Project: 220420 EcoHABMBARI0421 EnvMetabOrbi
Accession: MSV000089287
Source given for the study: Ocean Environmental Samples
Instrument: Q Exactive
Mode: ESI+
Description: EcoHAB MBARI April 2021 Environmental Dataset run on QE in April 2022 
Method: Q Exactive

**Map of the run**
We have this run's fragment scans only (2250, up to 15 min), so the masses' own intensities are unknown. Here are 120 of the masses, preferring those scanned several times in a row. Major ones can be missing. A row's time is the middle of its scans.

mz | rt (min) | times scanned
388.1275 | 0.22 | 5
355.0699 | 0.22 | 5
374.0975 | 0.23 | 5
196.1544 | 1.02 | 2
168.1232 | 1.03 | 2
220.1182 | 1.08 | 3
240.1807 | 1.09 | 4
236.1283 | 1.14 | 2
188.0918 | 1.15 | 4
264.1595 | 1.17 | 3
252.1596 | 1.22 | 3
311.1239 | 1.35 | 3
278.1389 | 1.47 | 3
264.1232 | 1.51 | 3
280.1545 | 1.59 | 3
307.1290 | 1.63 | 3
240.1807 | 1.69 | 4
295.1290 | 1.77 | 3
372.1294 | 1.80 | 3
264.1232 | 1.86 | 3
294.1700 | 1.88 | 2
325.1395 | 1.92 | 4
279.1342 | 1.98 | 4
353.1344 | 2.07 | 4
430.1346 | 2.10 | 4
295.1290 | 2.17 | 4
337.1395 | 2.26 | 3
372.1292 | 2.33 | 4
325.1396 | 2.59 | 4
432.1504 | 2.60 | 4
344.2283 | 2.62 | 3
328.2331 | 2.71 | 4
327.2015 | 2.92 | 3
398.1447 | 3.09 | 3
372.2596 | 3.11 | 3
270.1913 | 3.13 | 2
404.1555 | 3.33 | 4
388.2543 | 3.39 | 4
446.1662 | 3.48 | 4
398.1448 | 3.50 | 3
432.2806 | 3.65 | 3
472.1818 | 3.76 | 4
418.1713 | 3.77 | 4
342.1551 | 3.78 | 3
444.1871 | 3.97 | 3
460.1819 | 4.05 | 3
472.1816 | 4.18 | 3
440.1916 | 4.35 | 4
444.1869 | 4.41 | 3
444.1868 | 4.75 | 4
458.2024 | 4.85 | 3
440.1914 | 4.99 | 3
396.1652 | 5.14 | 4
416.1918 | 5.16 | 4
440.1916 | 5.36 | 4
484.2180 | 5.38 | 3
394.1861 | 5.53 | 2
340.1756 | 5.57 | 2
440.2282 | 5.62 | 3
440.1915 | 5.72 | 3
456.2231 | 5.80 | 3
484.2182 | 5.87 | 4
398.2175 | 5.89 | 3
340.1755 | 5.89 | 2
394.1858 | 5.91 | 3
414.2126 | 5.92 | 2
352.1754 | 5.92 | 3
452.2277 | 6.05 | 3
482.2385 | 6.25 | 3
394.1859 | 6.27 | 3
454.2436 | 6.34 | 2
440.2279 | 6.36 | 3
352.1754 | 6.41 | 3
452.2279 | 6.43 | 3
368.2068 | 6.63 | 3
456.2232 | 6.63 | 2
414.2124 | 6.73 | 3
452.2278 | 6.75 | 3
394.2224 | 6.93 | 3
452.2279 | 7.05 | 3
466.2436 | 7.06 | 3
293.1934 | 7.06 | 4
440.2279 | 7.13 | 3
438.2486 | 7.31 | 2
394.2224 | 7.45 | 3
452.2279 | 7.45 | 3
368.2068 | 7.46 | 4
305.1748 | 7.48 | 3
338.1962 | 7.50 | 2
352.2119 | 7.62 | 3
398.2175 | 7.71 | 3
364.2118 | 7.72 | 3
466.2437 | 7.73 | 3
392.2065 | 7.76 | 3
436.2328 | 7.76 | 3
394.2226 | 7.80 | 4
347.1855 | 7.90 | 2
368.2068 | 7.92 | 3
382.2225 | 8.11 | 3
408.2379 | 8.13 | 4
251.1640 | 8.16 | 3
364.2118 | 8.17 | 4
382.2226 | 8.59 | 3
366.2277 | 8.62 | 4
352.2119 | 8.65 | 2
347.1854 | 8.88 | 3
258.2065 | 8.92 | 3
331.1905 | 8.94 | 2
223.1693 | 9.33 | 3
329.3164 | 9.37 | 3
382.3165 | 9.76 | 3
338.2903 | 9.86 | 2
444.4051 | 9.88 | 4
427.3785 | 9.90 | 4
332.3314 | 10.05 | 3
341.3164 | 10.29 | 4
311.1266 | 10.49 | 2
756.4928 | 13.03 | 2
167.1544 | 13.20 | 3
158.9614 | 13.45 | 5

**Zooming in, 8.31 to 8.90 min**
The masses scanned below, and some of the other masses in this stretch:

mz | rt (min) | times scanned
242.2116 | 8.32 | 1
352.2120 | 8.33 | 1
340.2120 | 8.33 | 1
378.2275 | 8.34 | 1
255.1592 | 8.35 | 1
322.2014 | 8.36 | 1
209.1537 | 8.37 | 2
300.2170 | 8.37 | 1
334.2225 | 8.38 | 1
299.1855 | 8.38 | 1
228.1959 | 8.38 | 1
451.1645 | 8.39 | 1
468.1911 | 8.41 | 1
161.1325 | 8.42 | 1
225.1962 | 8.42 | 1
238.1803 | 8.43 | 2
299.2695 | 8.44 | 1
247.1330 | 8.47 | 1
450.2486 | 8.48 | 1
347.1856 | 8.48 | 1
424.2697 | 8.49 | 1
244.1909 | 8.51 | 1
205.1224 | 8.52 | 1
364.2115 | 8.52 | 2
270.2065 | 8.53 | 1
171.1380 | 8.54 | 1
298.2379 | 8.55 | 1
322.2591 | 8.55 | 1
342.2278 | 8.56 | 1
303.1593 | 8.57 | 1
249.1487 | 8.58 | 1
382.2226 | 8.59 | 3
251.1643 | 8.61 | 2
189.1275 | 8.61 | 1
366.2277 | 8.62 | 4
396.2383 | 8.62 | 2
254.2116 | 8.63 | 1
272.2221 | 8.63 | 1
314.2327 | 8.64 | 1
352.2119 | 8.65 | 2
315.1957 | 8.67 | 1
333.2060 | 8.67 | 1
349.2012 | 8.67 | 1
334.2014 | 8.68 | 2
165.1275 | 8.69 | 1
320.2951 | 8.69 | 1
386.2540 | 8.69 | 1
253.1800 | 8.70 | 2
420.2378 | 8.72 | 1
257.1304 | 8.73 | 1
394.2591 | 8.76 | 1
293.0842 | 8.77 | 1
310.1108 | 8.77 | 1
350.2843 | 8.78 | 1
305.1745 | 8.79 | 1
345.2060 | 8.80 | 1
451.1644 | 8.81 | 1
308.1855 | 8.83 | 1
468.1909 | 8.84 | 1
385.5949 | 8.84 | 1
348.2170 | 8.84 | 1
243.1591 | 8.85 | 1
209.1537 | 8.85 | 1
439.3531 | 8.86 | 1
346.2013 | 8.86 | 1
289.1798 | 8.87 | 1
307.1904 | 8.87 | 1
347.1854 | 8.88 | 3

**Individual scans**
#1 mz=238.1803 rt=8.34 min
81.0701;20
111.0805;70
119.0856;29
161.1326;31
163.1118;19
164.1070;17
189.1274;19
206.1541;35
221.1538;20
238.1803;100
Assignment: Composition C14H24NO2+; not identified further.
Annotated peaks: m/z 238.1803 C14H24NO2+ precursor | m/z 221.1538 C14H21O2+ (loss of NH3) | m/z 206.1541 C13H20NO+ (loss of CH4O) | m/z 189.1274 C13H17O+ | m/z 164.1070 C10H14NO+ (loss of C4H10O) | m/z 163.1118 C11H15O+ (loss of C3H9NO) | m/z 161.1326 C12H17+ (loss of C2H7NO2) | m/z 119.0856 C9H11+ (loss of C5H13NO2) | m/z 111.0805 C7H11O+ (loss of C7H13NO) | m/z 81.0701 C6H9+ (loss of C8H15NO2)

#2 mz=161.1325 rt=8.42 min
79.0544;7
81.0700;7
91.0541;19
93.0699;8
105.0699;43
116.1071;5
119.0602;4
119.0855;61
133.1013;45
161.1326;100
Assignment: Composition C12H17+; not identified further.
Annotated peaks: m/z 161.1326 C12H17+ precursor | m/z 133.1013 C10H13+ (loss of C2H4) | m/z 119.0855 C9H11+ (loss of C3H6) | m/z 105.0699 C8H9+ (loss of C4H8) | m/z 93.0699 C7H9+ (loss of C5H8) | m/z 91.0541 C7H7+ (loss of C5H10) | m/z 81.0700 C6H9+ (loss of C6H8) | m/z 79.0544 C6H7+ (loss of C6H10)

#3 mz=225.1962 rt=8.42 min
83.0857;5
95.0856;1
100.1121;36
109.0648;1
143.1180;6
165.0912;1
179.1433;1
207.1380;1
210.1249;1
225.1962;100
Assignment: [M+H]+ of C13H24N2O: Dicyclohexylurea, O=C(NC1CCCCC1)NC1CCCCC1.
Annotated peaks: m/z 225.1962 C13H25N2O+ precursor | m/z 143.1180 C7H15N2O+ (*NC(=O)NC1CCCCC1) | m/z 100.1121 C6H14N+ (*NC1CCCCC1) | m/z 83.0857 C6H11+ (*C1CCCCC1)
Ranked candidates for C13H24N2O [M+H]+: Dicyclohexylurea, O=C(NC1CCCCC1)NC1CCCCC1, p=0.96 | other, p=0.04

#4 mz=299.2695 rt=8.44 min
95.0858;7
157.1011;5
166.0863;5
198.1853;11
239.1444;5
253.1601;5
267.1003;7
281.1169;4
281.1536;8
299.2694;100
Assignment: Low-mass fragments fit 95.0858 C7H11+.

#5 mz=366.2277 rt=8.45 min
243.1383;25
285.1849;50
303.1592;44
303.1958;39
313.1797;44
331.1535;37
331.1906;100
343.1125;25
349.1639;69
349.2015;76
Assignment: Ion C20H32NO5+, likely [M+NH4]+ of C20H28O5; structure open.
Annotated peaks: m/z 349.2015 C20H29O5+ (loss of NH3) | m/z 331.1906 C20H27O4+ (loss of H2O + NH3) | m/z 313.1797 C20H25O3+ (loss of 2 H2O + NH3) | m/z 303.1958 C19H27O3+ (loss of CH5NO2) | m/z 303.1592 C18H23O4+ | m/z 285.1849 C19H25O2+

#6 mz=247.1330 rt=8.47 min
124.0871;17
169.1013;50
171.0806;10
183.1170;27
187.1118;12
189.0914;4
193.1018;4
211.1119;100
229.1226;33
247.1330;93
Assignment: Composition C15H19O3+; not identified further.
Annotated peaks: m/z 247.1330 C15H19O3+ precursor | m/z 229.1226 C15H17O2+ (loss of H2O) | m/z 211.1119 C15H15O+ (loss of 2 H2O) | m/z 193.1018 C15H13+ (loss of 3 H2O) | m/z 187.1118 C13H15O+ (loss of C2H4O2) | m/z 183.1170 C14H15+ (loss of CH2O2 + H2O) | m/z 171.0806 C12H11O+ (loss of C3H8O2) | m/z 169.1013 C13H13+ (loss of C2H6O3)

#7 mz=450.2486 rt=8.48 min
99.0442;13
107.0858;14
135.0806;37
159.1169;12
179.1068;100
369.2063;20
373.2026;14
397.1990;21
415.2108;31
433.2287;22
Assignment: Ion C24H36NO7+, likely [M+NH4]+ of C24H32O7; structure open.
Annotated peaks: m/z 415.2108 C24H31O6+ (loss of H2O + NH3) | m/z 369.2063 C23H29O4+ | m/z 179.1068 C11H15O2+ | m/z 159.1169 C12H15+ | m/z 135.0806 C9H11O+ | m/z 107.0858 C8H11+ | m/z 99.0442 C5H7O2+

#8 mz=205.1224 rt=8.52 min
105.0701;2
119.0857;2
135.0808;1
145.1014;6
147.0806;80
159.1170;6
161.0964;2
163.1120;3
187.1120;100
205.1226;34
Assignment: Composition C13H17O2+; not identified further.
Annotated peaks: m/z 205.1226 C13H17O2+ precursor | m/z 187.1120 C13H15O+ (loss of H2O) | m/z 159.1170 C12H15+ (loss of CH2O2) | m/z 147.0806 C10H11O+ (loss of C3H6O) | m/z 145.1014 C11H13+ (loss of C2H4O2)

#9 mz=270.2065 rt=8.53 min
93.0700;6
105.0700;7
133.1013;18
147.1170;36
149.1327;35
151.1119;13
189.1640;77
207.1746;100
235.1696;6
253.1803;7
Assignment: Ion C15H28NO3+, likely [M+NH4]+ of C15H24O3; structure open.
Annotated peaks: m/z 253.1803 C15H25O3+ (loss of NH3) | m/z 235.1696 C15H23O2+ (loss of H2O + NH3) | m/z 207.1746 C14H23O+ (loss of CH5NO2) | m/z 189.1640 C14H21+ | m/z 151.1119 C10H15O+ (loss of C5H13NO2) | m/z 149.1327 C11H17+ (loss of C4H11NO3) | m/z 147.1170 C11H15+ | m/z 133.1013 C10H13+ | m/z 105.0700 C8H9+ | m/z 93.0700 C7H9+ (loss of C8H19NO3)

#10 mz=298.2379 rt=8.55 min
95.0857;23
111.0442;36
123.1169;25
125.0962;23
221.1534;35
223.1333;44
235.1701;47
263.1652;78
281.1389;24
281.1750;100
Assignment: Tentative composition C17H32NO3+.
Annotated peaks: m/z 235.1701 C15H23O2+ | m/z 221.1534 C14H21O2+ | m/z 125.0962 C8H13O+ (loss of C9H19NO2) | m/z 123.1169 C9H15+ (loss of C8H17NO3) | m/z 111.0442 C6H7O2+ (loss of C11H25NO) | m/z 95.0857 C7H11+

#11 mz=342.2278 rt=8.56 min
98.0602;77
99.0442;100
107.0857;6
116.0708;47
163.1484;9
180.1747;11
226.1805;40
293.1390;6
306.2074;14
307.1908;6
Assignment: Composition C18H32NO5+; not identified further.
Annotated peaks: m/z 307.1908 C18H27O4+ (loss of H2O + NH3) | m/z 306.2074 C18H28NO3+ (loss of 2 H2O) | m/z 226.1805 C13H24NO2+ (loss of C5H8O3) | m/z 180.1747 C12H22N+ (loss of C6H10O5) | m/z 163.1484 C12H19+ (loss of C6H13NO5) | m/z 116.0708 C5H10NO2+ | m/z 107.0857 C8H11+ | m/z 99.0442 C5H7O2+ | m/z 98.0602 C5H8NO+

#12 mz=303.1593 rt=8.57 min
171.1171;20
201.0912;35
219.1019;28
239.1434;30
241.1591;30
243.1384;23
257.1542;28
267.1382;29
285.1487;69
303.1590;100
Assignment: Composition C18H23O4+; not identified further.
Annotated peaks: m/z 303.1590 C18H23O4+ precursor | m/z 285.1487 C18H21O3+ (loss of H2O) | m/z 267.1382 C18H19O2+ (loss of 2 H2O) | m/z 257.1542 C17H21O2+ (loss of CH2O2) | m/z 243.1384 C16H19O2+ (loss of C2H4O2) | m/z 241.1591 C17H21O+ (loss of CH2O3) | m/z 239.1434 C17H19O+ (loss of CH2O2 + H2O) | m/z 219.1019 C13H15O3+ (loss of C5H8O) | m/z 201.0912 C13H13O2+ (loss of C5H10O2) | m/z 171.1171 C13H15+ (loss of C5H8O4)

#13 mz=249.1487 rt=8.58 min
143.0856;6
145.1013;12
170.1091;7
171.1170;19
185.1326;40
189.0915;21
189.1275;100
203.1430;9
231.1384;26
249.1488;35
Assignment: Ion C15H21O3+, likely [M+H]+ of C15H20O3; structure open.
Annotated peaks: m/z 249.1488 C15H21O3+ precursor | m/z 231.1384 C15H19O2+ (loss of H2O) | m/z 203.1430 C14H19O+ (loss of CH2O2) | m/z 189.1275 C13H17O+ (loss of C2H4O2) | m/z 189.0915 C12H13O2+ (loss of C3H8O) | m/z 185.1326 C14H17+ (loss of CH2O2 + H2O) | m/z 171.1170 C13H15+ (loss of C2H6O3) | m/z 145.1013 C11H13+ (loss of C4H8O3) | m/z 143.0856 C11H11+ (loss of C4H10O3)

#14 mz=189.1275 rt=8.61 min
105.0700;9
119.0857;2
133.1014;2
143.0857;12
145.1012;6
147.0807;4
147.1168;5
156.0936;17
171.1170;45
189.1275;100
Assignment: Composition C13H17O+; not identified further.
Annotated peaks: m/z 189.1275 C13H17O+ precursor | m/z 171.1170 C13H15+ (loss of H2O) | m/z 156.0936 C12H12+• | m/z 147.1168 C11H15+ (loss of C2H2O) | m/z 147.0807 C10H11O+ (loss of C3H6) | m/z 145.1012 C11H13+ (loss of C2H4O) | m/z 143.0857 C11H11+ (loss of C2H6O) | m/z 133.1014 C10H13+ (loss of C3H4O) | m/z 119.0857 C9H11+ (loss of C4H6O) | m/z 105.0700 C8H9+ (loss of C5H8O)

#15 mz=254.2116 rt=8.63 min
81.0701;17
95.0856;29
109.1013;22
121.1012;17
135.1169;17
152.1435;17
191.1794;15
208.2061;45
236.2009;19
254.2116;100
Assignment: Composition C15H28NO2+; not identified further.
Annotated peaks: m/z 254.2116 C15H28NO2+ precursor | m/z 236.2009 C15H26NO+ (loss of H2O) | m/z 208.2061 C14H26N+ (loss of CH2O2) | m/z 191.1794 C14H23+ (loss of CH5NO2) | m/z 152.1435 C10H18N+ (loss of C5H10O2) | m/z 135.1169 C10H15+ (loss of C5H13NO2) | m/z 121.1012 C9H13+ (loss of C6H15NO2) | m/z 109.1013 C8H13+ (loss of C7H15NO2) | m/z 95.0856 C7H11+ (loss of C8H17NO2) | m/z 81.0701 C6H9+ (loss of C9H19NO2)

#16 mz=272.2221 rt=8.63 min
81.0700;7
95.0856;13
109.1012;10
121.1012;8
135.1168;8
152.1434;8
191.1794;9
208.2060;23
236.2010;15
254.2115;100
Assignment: Ion C15H30NO3+, likely [M+H]+ of C15H29NO3; structure open.
Annotated peaks: m/z 254.2115 C15H28NO2+ (loss of H2O) | m/z 236.2010 C15H26NO+ (loss of 2 H2O) | m/z 208.2060 C14H26N+ (loss of CH2O2 + H2O) | m/z 191.1794 C14H23+ | m/z 152.1434 C10H18N+ (loss of C5H12O3) | m/z 135.1168 C10H15+ | m/z 121.1012 C9H13+ | m/z 109.1012 C8H13+ (loss of C7H17NO3) | m/z 95.0856 C7H11+ (loss of C8H19NO3) | m/z 81.0700 C6H9+ (loss of C9H21NO3)
Ranked candidates for C15H29NO3 [M+H]+: 15-amino-15-oxopentadecanoic acid, NC(=O)CCCCCCCCCCCCCC(=O)O (in silico), p=0.16 | other, p=0.84

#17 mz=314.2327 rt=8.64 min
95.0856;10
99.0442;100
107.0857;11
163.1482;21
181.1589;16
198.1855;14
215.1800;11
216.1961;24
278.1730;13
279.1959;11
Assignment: Composition C17H32NO4+; not identified further.
Annotated peaks: m/z 279.1959 C17H27O3+ (loss of H2O + NH3) | m/z 216.1961 C12H26NO2+ (loss of C5H6O2) | m/z 215.1800 C16H23+ | m/z 198.1855 C12H24NO+ (loss of C5H8O3) | m/z 181.1589 C12H21O+ (loss of C5H11NO3) | m/z 163.1482 C12H19+ (loss of C5H13NO4) | m/z 107.0857 C8H11+ | m/z 99.0442 C5H7O2+ | m/z 95.0856 C7H11+

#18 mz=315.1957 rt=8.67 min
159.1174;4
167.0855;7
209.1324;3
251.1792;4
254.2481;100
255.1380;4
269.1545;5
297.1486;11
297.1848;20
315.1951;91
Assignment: Composition C20H27O3+; not identified further.

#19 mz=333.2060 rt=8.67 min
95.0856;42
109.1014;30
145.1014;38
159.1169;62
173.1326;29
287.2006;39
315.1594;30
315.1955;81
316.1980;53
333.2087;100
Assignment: Mass differences fit H2O to 315.1955, CH2O2 to 287.2006. Low-mass fragments fit 173.1326 C13H17+, 159.1169 C12H15+, 145.1014 C11H13+, 109.1014 C8H13+, 95.0856 C7H11+.

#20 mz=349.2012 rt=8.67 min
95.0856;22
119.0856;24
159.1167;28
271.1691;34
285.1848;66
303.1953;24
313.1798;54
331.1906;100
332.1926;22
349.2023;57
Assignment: This mass peaks at the same time as that of scan 5, and the two masses fit one molecule, C20H28O5, as [M+NH4]+ there and [M+H]+ here. That would make the ion C20H29O5+.
Annotated peaks: m/z 349.2023 C20H29O5+ precursor | m/z 331.1906 C20H27O4+ (loss of H2O) | m/z 313.1798 C20H25O3+ (loss of 2 H2O) | m/z 303.1953 C19H27O3+ (loss of CH2O2) | m/z 285.1848 C19H25O2+ (loss of CH2O2 + H2O) | m/z 271.1691 C18H23O2+ (loss of C2H6O3) | m/z 159.1167 C12H15+ (loss of C8H14O5) | m/z 119.0856 C9H11+ | m/z 95.0856 C7H11+

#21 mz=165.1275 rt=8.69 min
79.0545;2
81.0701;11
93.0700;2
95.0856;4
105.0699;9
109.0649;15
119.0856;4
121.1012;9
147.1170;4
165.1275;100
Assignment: Composition C11H17O+; not identified further.
Annotated peaks: m/z 165.1275 C11H17O+ precursor | m/z 147.1170 C11H15+ (loss of H2O) | m/z 121.1012 C9H13+ (loss of C2H4O) | m/z 119.0856 C9H11+ (loss of C2H6O) | m/z 109.0649 C7H9O+ (loss of C4H8) | m/z 105.0699 C8H9+ (loss of C3H8O) | m/z 95.0856 C7H11+ (loss of C4H6O) | m/z 93.0700 C7H9+ (loss of C4H8O) | m/z 81.0701 C6H9+ (loss of C5H8O) | m/z 79.0545 C6H7+ (loss of C5H10O)

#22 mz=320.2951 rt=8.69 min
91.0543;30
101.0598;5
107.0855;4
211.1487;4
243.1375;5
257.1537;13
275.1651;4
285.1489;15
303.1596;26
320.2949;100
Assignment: Tentative composition C21H38NO+.

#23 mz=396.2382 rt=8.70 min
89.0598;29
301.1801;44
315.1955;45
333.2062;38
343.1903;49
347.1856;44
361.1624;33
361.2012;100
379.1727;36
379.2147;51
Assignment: Ion C21H34NO6+, likely [M+NH4]+ of C21H30O6; structure open.
Annotated peaks: m/z 361.2012 C21H29O5+ (loss of H2O + NH3) | m/z 347.1856 C20H27O5+ | m/z 343.1903 C21H27O4+ (loss of 2 H2O + NH3) | m/z 333.2062 C20H29O4+ (loss of CH5NO2) | m/z 315.1955 C20H27O3+ | m/z 301.1801 C19H25O3+

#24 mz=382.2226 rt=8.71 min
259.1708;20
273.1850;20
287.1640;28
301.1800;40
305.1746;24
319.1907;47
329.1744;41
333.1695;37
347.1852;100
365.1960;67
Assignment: Ion C20H32NO6+, likely [M+NH4]+ of C20H28O6; structure open.
Annotated peaks: m/z 365.1960 C20H29O6+ (loss of NH3) | m/z 347.1852 C20H27O5+ (loss of H2O + NH3) | m/z 333.1695 C19H25O5+ | m/z 329.1744 C20H25O4+ (loss of 2 H2O + NH3) | m/z 319.1907 C19H27O4+ (loss of CH5NO2) | m/z 305.1746 C18H25O4+ (loss of C2H7NO2) | m/z 301.1800 C19H25O3+ | m/z 287.1640 C18H23O3+ | m/z 273.1850 C18H25O2+ (loss of C2H7NO4)

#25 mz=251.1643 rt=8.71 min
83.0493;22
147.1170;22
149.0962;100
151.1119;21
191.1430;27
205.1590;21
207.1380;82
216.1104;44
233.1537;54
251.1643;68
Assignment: Ion C15H23O3+, likely [M+H]+ of C15H22O3; structure open.
Annotated peaks: m/z 251.1643 C15H23O3+ precursor | m/z 233.1537 C15H21O2+ (loss of H2O) | m/z 207.1380 C13H19O2+ (loss of C2H4O) | m/z 205.1590 C14H21O+ (loss of CH2O2) | m/z 191.1430 C13H19O+ (loss of C2H4O2) | m/z 151.1119 C10H15O+ (loss of C5H8O2) | m/z 149.0962 C10H13O+ (loss of C5H10O2) | m/z 147.1170 C11H15+ (loss of C4H8O3) | m/z 83.0493 C5H7O+ (loss of C10H16O2)

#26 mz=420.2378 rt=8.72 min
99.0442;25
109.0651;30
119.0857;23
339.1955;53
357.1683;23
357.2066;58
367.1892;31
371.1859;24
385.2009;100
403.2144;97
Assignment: Ion C23H34NO6+, likely [M+NH4]+ of C23H30O6; structure open.
Annotated peaks: m/z 385.2009 C23H29O5+ (loss of H2O + NH3) | m/z 371.1859 C22H27O5+ | m/z 357.2066 C22H29O4+ (loss of CH5NO2) | m/z 339.1955 C22H27O3+ | m/z 119.0857 C9H11+ | m/z 109.0651 C7H9O+ | m/z 99.0442 C5H7O2+

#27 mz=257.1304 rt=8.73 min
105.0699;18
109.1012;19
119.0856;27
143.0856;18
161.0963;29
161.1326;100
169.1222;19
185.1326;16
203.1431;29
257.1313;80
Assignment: Low-mass fragments fit 169.1222 C10H17O2+, 161.1326 C12H17+, 143.0856 C11H11+, 119.0856 C9H11+, 109.1012 C8H13+, 105.0699 C8H9+. Tentative formulas, best first: C14H22ClO2+ 0.26.

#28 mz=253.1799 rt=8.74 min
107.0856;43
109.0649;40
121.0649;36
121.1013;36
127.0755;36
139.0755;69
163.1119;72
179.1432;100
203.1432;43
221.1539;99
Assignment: Composition C15H25O3+; not identified further.
Annotated peaks: m/z 221.1539 C14H21O2+ (loss of CH4O) | m/z 203.1432 C14H19O+ | m/z 179.1432 C12H19O+ (loss of C3H6O2) | m/z 163.1119 C11H15O+ (loss of C4H10O2) | m/z 139.0755 C8H11O2+ (loss of C7H14O) | m/z 127.0755 C7H11O2+ (loss of C8H14O) | m/z 121.1013 C9H13+ (loss of C6H12O3) | m/z 121.0649 C8H9O+ (loss of C7H16O2) | m/z 109.0649 C7H9O+ (loss of C8H16O2) | m/z 107.0856 C8H11+ (loss of C7H14O3)

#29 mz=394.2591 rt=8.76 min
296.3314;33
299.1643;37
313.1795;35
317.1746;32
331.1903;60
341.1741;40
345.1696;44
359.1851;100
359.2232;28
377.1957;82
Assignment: Ion C22H36NO5+, likely [M+NH4]+ of C22H32O5; structure open.
Annotated peaks: m/z 359.2232 C22H31O4+ (loss of H2O + NH3) | m/z 331.1903 C20H27O4+ | m/z 317.1746 C19H25O4+ | m/z 313.1795 C20H25O3+ | m/z 299.1643 C19H23O3+

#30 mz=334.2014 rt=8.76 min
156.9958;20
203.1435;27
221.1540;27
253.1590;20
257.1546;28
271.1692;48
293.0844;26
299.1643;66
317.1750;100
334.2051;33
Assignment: Composition C19H28NO4+; not identified further.
Annotated peaks: m/z 334.2051 C19H28NO4+ precursor | m/z 317.1750 C19H25O4+ (loss of NH3) | m/z 299.1643 C19H23O3+ (loss of H2O + NH3) | m/z 271.1692 C18H23O2+ (loss of CH5NO2) | m/z 257.1546 C17H21O2+ (loss of C2H7NO2) | m/z 253.1590 C18H21O+ | m/z 221.1540 C14H21O2+ (loss of C5H7NO2) | m/z 203.1435 C14H19O+ (loss of C5H9NO3)

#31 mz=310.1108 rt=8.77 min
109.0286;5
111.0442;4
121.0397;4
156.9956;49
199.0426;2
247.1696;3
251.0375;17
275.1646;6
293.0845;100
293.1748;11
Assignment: Likely 4-((4-Isopropoxyphenyl)sulfonyl)phenol, CC(C)Oc1ccc(S(=O)(=O)c2ccc(O)cc2)cc1 or a close isomer (C15H16O4S, [M+NH4]+).
Annotated peaks: m/z 293.0845 C15H17O4S+ (loss of NH3) | m/z 251.0375 C12H11O4S+ (loss of C3H9N) | m/z 156.9956 C6H5O3S+ (loss of C9H15NO) | m/z 109.0286 C6H5O2+

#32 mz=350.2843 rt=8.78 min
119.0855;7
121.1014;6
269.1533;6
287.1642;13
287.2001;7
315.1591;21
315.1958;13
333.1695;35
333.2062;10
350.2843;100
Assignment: Low-mass fragments fit 121.1014 C9H13+, 119.0855 C9H11+.

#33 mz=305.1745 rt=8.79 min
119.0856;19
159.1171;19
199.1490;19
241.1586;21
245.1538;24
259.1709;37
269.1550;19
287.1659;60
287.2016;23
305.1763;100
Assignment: Composition C18H25O4+; not identified further.
Annotated peaks: m/z 305.1763 C18H25O4+ precursor | m/z 245.1538 C16H21O2+ (loss of C2H4O2) | m/z 241.1586 C17H21O+ (loss of CH2O2 + H2O) | m/z 199.1490 C15H19+ (loss of C3H6O4) | m/z 159.1171 C12H15+ (loss of C6H10O4) | m/z 119.0856 C9H11+ (loss of C9H14O4)
Ranked candidates for C18H24O4 [M+H]+: C=C1CCC(C2CC(=O)OC2=O)C(=O)CCC2C1CC2(C)C, p=0.08 | CC1=CC(=O)C(C)(CCC(=O)O)C2C3CC4CC12CC4(C)O3, p=0.07 | CC1C2OC3(C)CC4(C=CC(=O)C(C)(CCC(=O)O)C24)CC13, p=0.05 | other, p=0.80

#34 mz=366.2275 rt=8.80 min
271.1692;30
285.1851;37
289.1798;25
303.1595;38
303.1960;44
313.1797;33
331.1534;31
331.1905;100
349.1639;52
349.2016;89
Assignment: Ion C20H32NO5+, likely [M+NH4]+ of C20H28O5; structure open.
Annotated peaks: m/z 349.2016 C20H29O5+ (loss of NH3) | m/z 331.1905 C20H27O4+ (loss of H2O + NH3) | m/z 313.1797 C20H25O3+ (loss of 2 H2O + NH3) | m/z 303.1960 C19H27O3+ (loss of CH5NO2) | m/z 303.1595 C18H23O4+ | m/z 289.1798 C18H25O3+ (loss of C2H7NO2) | m/z 285.1851 C19H25O2+ | m/z 271.1692 C18H23O2+

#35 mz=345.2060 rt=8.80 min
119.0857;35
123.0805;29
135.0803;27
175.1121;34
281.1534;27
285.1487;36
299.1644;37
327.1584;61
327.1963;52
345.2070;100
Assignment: Composition C21H29O4+; not identified further.
Annotated peaks: m/z 345.2070 C21H29O4+ precursor | m/z 327.1963 C21H27O3+ (loss of H2O) | m/z 299.1644 C19H23O3+ (loss of C2H6O) | m/z 285.1487 C18H21O3+ (loss of C3H8O) | m/z 281.1534 C19H21O2+ | m/z 175.1121 C12H15O+ (loss of C9H14O3) | m/z 135.0803 C9H11O+ | m/z 123.0805 C8H11O+ | m/z 119.0857 C9H11+

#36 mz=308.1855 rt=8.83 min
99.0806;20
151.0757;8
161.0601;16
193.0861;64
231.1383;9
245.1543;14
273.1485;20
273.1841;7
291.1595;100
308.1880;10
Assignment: Ion C17H26NO4+, likely [M+NH4]+ of C17H22O4; structure open.
Annotated peaks: m/z 308.1880 C17H26NO4+ precursor | m/z 291.1595 C17H23O4+ (loss of NH3) | m/z 273.1485 C17H21O3+ (loss of H2O + NH3) | m/z 245.1543 C16H21O2+ (loss of CH5NO2) | m/z 231.1383 C15H19O2+ (loss of C2H7NO2) | m/z 193.0861 C11H13O3+ (loss of C6H13NO) | m/z 161.0601 C10H9O2+ (loss of C7H17NO2) | m/z 151.0757 C9H11O2+ (loss of C8H15NO2) | m/z 99.0806 C6H11O+

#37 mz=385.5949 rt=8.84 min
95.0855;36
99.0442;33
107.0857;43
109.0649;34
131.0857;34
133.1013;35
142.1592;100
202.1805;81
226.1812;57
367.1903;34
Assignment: Low-mass fragments fit 142.1592 C9H20N+, 133.1013 C10H13+, 131.0857 C10H11+, 109.0649 C7H9O+, 107.0857 C8H11+, 99.0442 C5H7O2+, 95.0855 C7H11+.

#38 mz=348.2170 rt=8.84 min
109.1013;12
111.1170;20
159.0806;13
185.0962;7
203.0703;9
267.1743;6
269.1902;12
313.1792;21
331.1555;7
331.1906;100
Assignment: Ion C20H30NO4+, likely [M+NH4]+ of C20H26O4; structure open.
Annotated peaks: m/z 331.1906 C20H27O4+ (loss of NH3) | m/z 313.1792 C20H25O3+ (loss of H2O + NH3) | m/z 269.1902 C19H25O+ (loss of CH5NO3) | m/z 267.1743 C19H23O+ | m/z 203.0703 C12H11O3+ (loss of C8H19NO) | m/z 185.0962 C13H13O+ (loss of C7H17NO3) | m/z 159.0806 C11H11O+ (loss of C9H19NO3) | m/z 111.1170 C8H15+ | m/z 109.1013 C8H13+

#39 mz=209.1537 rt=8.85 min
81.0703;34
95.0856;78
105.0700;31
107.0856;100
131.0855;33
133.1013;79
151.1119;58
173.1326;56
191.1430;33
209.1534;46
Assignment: Composition C13H21O2+; not identified further.
Annotated peaks: m/z 209.1534 C13H21O2+ precursor | m/z 191.1430 C13H19O+ (loss of H2O) | m/z 173.1326 C13H17+ (loss of 2 H2O) | m/z 151.1119 C10H15O+ (loss of C3H6O) | m/z 133.1013 C10H13+ (loss of C3H8O2) | m/z 131.0855 C10H11+ | m/z 107.0856 C8H11+ (loss of C5H10O2) | m/z 105.0700 C8H9+ (loss of C5H12O2) | m/z 95.0856 C7H11+ (loss of C6H10O2) | m/z 81.0703 C6H9+ (loss of C7H12O2)

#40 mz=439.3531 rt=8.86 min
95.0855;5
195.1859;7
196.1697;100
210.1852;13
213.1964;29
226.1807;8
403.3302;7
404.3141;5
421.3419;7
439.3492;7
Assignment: Composition C25H47N2O4+; not identified further.
Annotated peaks: m/z 439.3492 C25H47N2O4+ precursor | m/z 421.3419 C25H45N2O3+ (loss of H2O) | m/z 226.1807 C13H24NO2+ | m/z 213.1964 C12H25N2O+ | m/z 210.1852 C13H24NO+ | m/z 196.1697 C12H22NO+ | m/z 195.1859 C12H23N2+ | m/z 95.0855 C7H11+

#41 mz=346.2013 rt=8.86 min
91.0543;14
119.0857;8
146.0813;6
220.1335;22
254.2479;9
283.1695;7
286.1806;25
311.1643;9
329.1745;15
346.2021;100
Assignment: Composition C20H28NO4+; not identified further.
Annotated peaks: m/z 346.2021 C20H28NO4+ precursor | m/z 329.1745 C20H25O4+ (loss of NH3) | m/z 311.1643 C20H23O3+ (loss of H2O + NH3) | m/z 286.1806 C18H24NO2+ (loss of C2H4O2) | m/z 283.1695 C19H23O2+ (loss of CH5NO2) | m/z 220.1335 C13H18NO2+ (loss of C7H10O2) | m/z 146.0813 C6H12NO3+ | m/z 119.0857 C9H11+ | m/z 91.0543 C7H7+

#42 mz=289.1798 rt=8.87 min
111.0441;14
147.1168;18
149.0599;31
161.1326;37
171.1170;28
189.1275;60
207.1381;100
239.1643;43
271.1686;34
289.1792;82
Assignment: Composition C18H25O3+; not identified further.
Annotated peaks: m/z 289.1792 C18H25O3+ precursor | m/z 271.1686 C18H23O2+ (loss of H2O) | m/z 239.1643 C14H23O3+ (loss of C4H2) | m/z 207.1381 C13H19O2+ (loss of C5H6O) | m/z 189.1275 C13H17O+ (loss of C5H8O2) | m/z 171.1170 C13H15+ (loss of C5H10O3) | m/z 161.1326 C12H17+ (loss of C6H8O3) | m/z 149.0599 C9H9O2+ (loss of C9H16O) | m/z 147.1168 C11H15+ (loss of C7H10O3) | m/z 111.0441 C6H7O2+ (loss of C12H18O)

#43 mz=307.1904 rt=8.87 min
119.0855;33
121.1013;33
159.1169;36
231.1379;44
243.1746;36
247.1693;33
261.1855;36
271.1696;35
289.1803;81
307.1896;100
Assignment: Composition C18H27O4+; not identified further.
Annotated peaks: m/z 307.1896 C18H27O4+ precursor | m/z 289.1803 C18H25O3+ (loss of H2O) | m/z 271.1696 C18H23O2+ (loss of 2 H2O) | m/z 261.1855 C17H25O2+ (loss of CH2O2) | m/z 247.1693 C16H23O2+ (loss of C2H4O2) | m/z 243.1746 C17H23O+ (loss of CH2O2 + H2O) | m/z 231.1379 C15H19O2+ (loss of C3H8O2) | m/z 159.1169 C12H15+ (loss of C6H12O4) | m/z 121.1013 C9H13+ (loss of C9H14O4) | m/z 119.0855 C9H11+ (loss of C9H16O4)

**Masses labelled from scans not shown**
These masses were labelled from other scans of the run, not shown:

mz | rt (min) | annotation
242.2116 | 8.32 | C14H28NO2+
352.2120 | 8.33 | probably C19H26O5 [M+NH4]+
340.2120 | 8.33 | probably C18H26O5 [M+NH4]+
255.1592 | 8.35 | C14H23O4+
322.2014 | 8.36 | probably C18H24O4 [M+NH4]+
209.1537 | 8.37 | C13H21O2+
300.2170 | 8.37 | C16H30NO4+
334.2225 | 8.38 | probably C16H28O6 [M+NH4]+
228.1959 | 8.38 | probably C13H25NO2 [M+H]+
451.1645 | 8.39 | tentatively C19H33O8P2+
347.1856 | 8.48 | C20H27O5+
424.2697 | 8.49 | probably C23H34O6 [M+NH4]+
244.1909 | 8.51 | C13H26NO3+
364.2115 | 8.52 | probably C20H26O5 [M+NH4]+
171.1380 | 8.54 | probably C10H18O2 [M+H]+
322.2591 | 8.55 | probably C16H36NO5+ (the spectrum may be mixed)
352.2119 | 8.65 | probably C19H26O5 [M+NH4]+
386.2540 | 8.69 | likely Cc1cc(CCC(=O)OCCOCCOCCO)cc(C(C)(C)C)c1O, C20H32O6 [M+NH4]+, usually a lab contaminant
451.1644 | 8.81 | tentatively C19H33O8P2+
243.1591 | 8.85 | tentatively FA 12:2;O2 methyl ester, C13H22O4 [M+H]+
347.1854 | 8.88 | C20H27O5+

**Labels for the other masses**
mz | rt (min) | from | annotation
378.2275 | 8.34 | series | likely an ethoxylated polymer, one of a series 44.026 Da apart in neutral mass
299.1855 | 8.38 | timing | probably [M+H-H2O]+ of the molecule that gives 334.2225 (C16H28O6)
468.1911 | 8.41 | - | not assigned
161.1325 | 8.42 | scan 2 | C12H17+
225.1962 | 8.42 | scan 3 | Dicyclohexylurea, C13H24N2O [M+H]+, usually a lab contaminant
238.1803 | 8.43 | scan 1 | C14H24NO2+
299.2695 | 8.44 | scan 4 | not assigned
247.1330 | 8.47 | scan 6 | C15H19O3+
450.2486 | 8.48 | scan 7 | probably C24H32O7 [M+NH4]+
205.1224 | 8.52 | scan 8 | C13H17O2+
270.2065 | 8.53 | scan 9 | probably C15H24O3 [M+NH4]+
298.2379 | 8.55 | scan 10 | tentatively C17H32NO3+
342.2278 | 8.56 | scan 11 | C18H32NO5+
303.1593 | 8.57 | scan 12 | C18H23O4+
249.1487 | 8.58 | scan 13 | probably C15H20O3 [M+H]+
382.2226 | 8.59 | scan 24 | probably C20H28O6 [M+NH4]+
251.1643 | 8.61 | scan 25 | probably C15H22O3 [M+H]+
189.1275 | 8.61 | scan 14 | C13H17O+
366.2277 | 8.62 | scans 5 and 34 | probably C20H28O5 [M+NH4]+
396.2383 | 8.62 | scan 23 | probably C21H30O6 [M+NH4]+
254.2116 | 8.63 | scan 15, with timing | probably [M+H-H2O]+ of the molecule that gives 272.2221 (C15H29NO3)
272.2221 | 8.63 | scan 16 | probably C15H29NO3 [M+H]+
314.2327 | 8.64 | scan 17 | C17H32NO4+
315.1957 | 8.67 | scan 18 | probably C20H27O3+
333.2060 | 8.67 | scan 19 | not assigned
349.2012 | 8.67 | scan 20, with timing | probably [M+H]+ of the molecule that gives 366.2277 (C20H28O5)
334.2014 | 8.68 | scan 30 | C19H28NO4+, in a PEG-type series, so probably a contaminant
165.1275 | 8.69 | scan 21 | C11H17O+
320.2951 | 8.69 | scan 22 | tentatively C21H38NO+
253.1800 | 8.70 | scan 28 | C15H25O3+
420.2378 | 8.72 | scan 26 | probably C23H30O6 [M+NH4]+
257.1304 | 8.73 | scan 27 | not assigned
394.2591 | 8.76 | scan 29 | probably C22H32O5 [M+NH4]+
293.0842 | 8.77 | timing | probably [M+H]+ of the molecule that gives 310.1108 (likely 4-((4-Isopropoxyphenyl)sulfonyl)phenol or an isomer), usually a lab contaminant
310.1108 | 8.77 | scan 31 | likely 4-((4-Isopropoxyphenyl)sulfonyl)phenol or an isomer, C15H16O4S [M+NH4]+, usually a lab contaminant
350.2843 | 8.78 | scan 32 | not assigned
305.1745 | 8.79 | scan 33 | C18H25O4+
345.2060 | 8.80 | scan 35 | C21H29O4+
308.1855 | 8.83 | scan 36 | probably C17H22O4 [M+NH4]+
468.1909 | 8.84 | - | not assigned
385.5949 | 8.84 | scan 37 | not assigned
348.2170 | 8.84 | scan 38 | probably C20H26O4 [M+NH4]+
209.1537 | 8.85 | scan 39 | C13H21O2+
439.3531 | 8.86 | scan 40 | C25H47N2O4+
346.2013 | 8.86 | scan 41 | C20H28NO4+
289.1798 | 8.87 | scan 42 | C18H25O3+
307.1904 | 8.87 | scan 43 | C18H27O4+

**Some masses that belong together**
- At 8.38 min, 2 masses probably come from one molecule, C16H28O6: 334.2225 [M+NH4]+ and 299.1855 [M+H-H2O]+.
- At 8.62 min, 2 masses probably come from one molecule, C20H28O5: 366.2277 [M+NH4]+ and 349.2012 [M+H]+.
- At 8.63 min, 2 masses probably come from one molecule, C15H29NO3: 272.2221 [M+H]+ and 254.2116 [M+H-H2O]+.
- At 8.77 min, 2 masses probably come from one molecule, likely 4-((4-Isopropoxyphenyl)sulfonyl)phenol or an isomer (C15H16O4S), usually a lab contaminant: 310.1108 [M+NH4]+ and 293.0842 [M+H]+.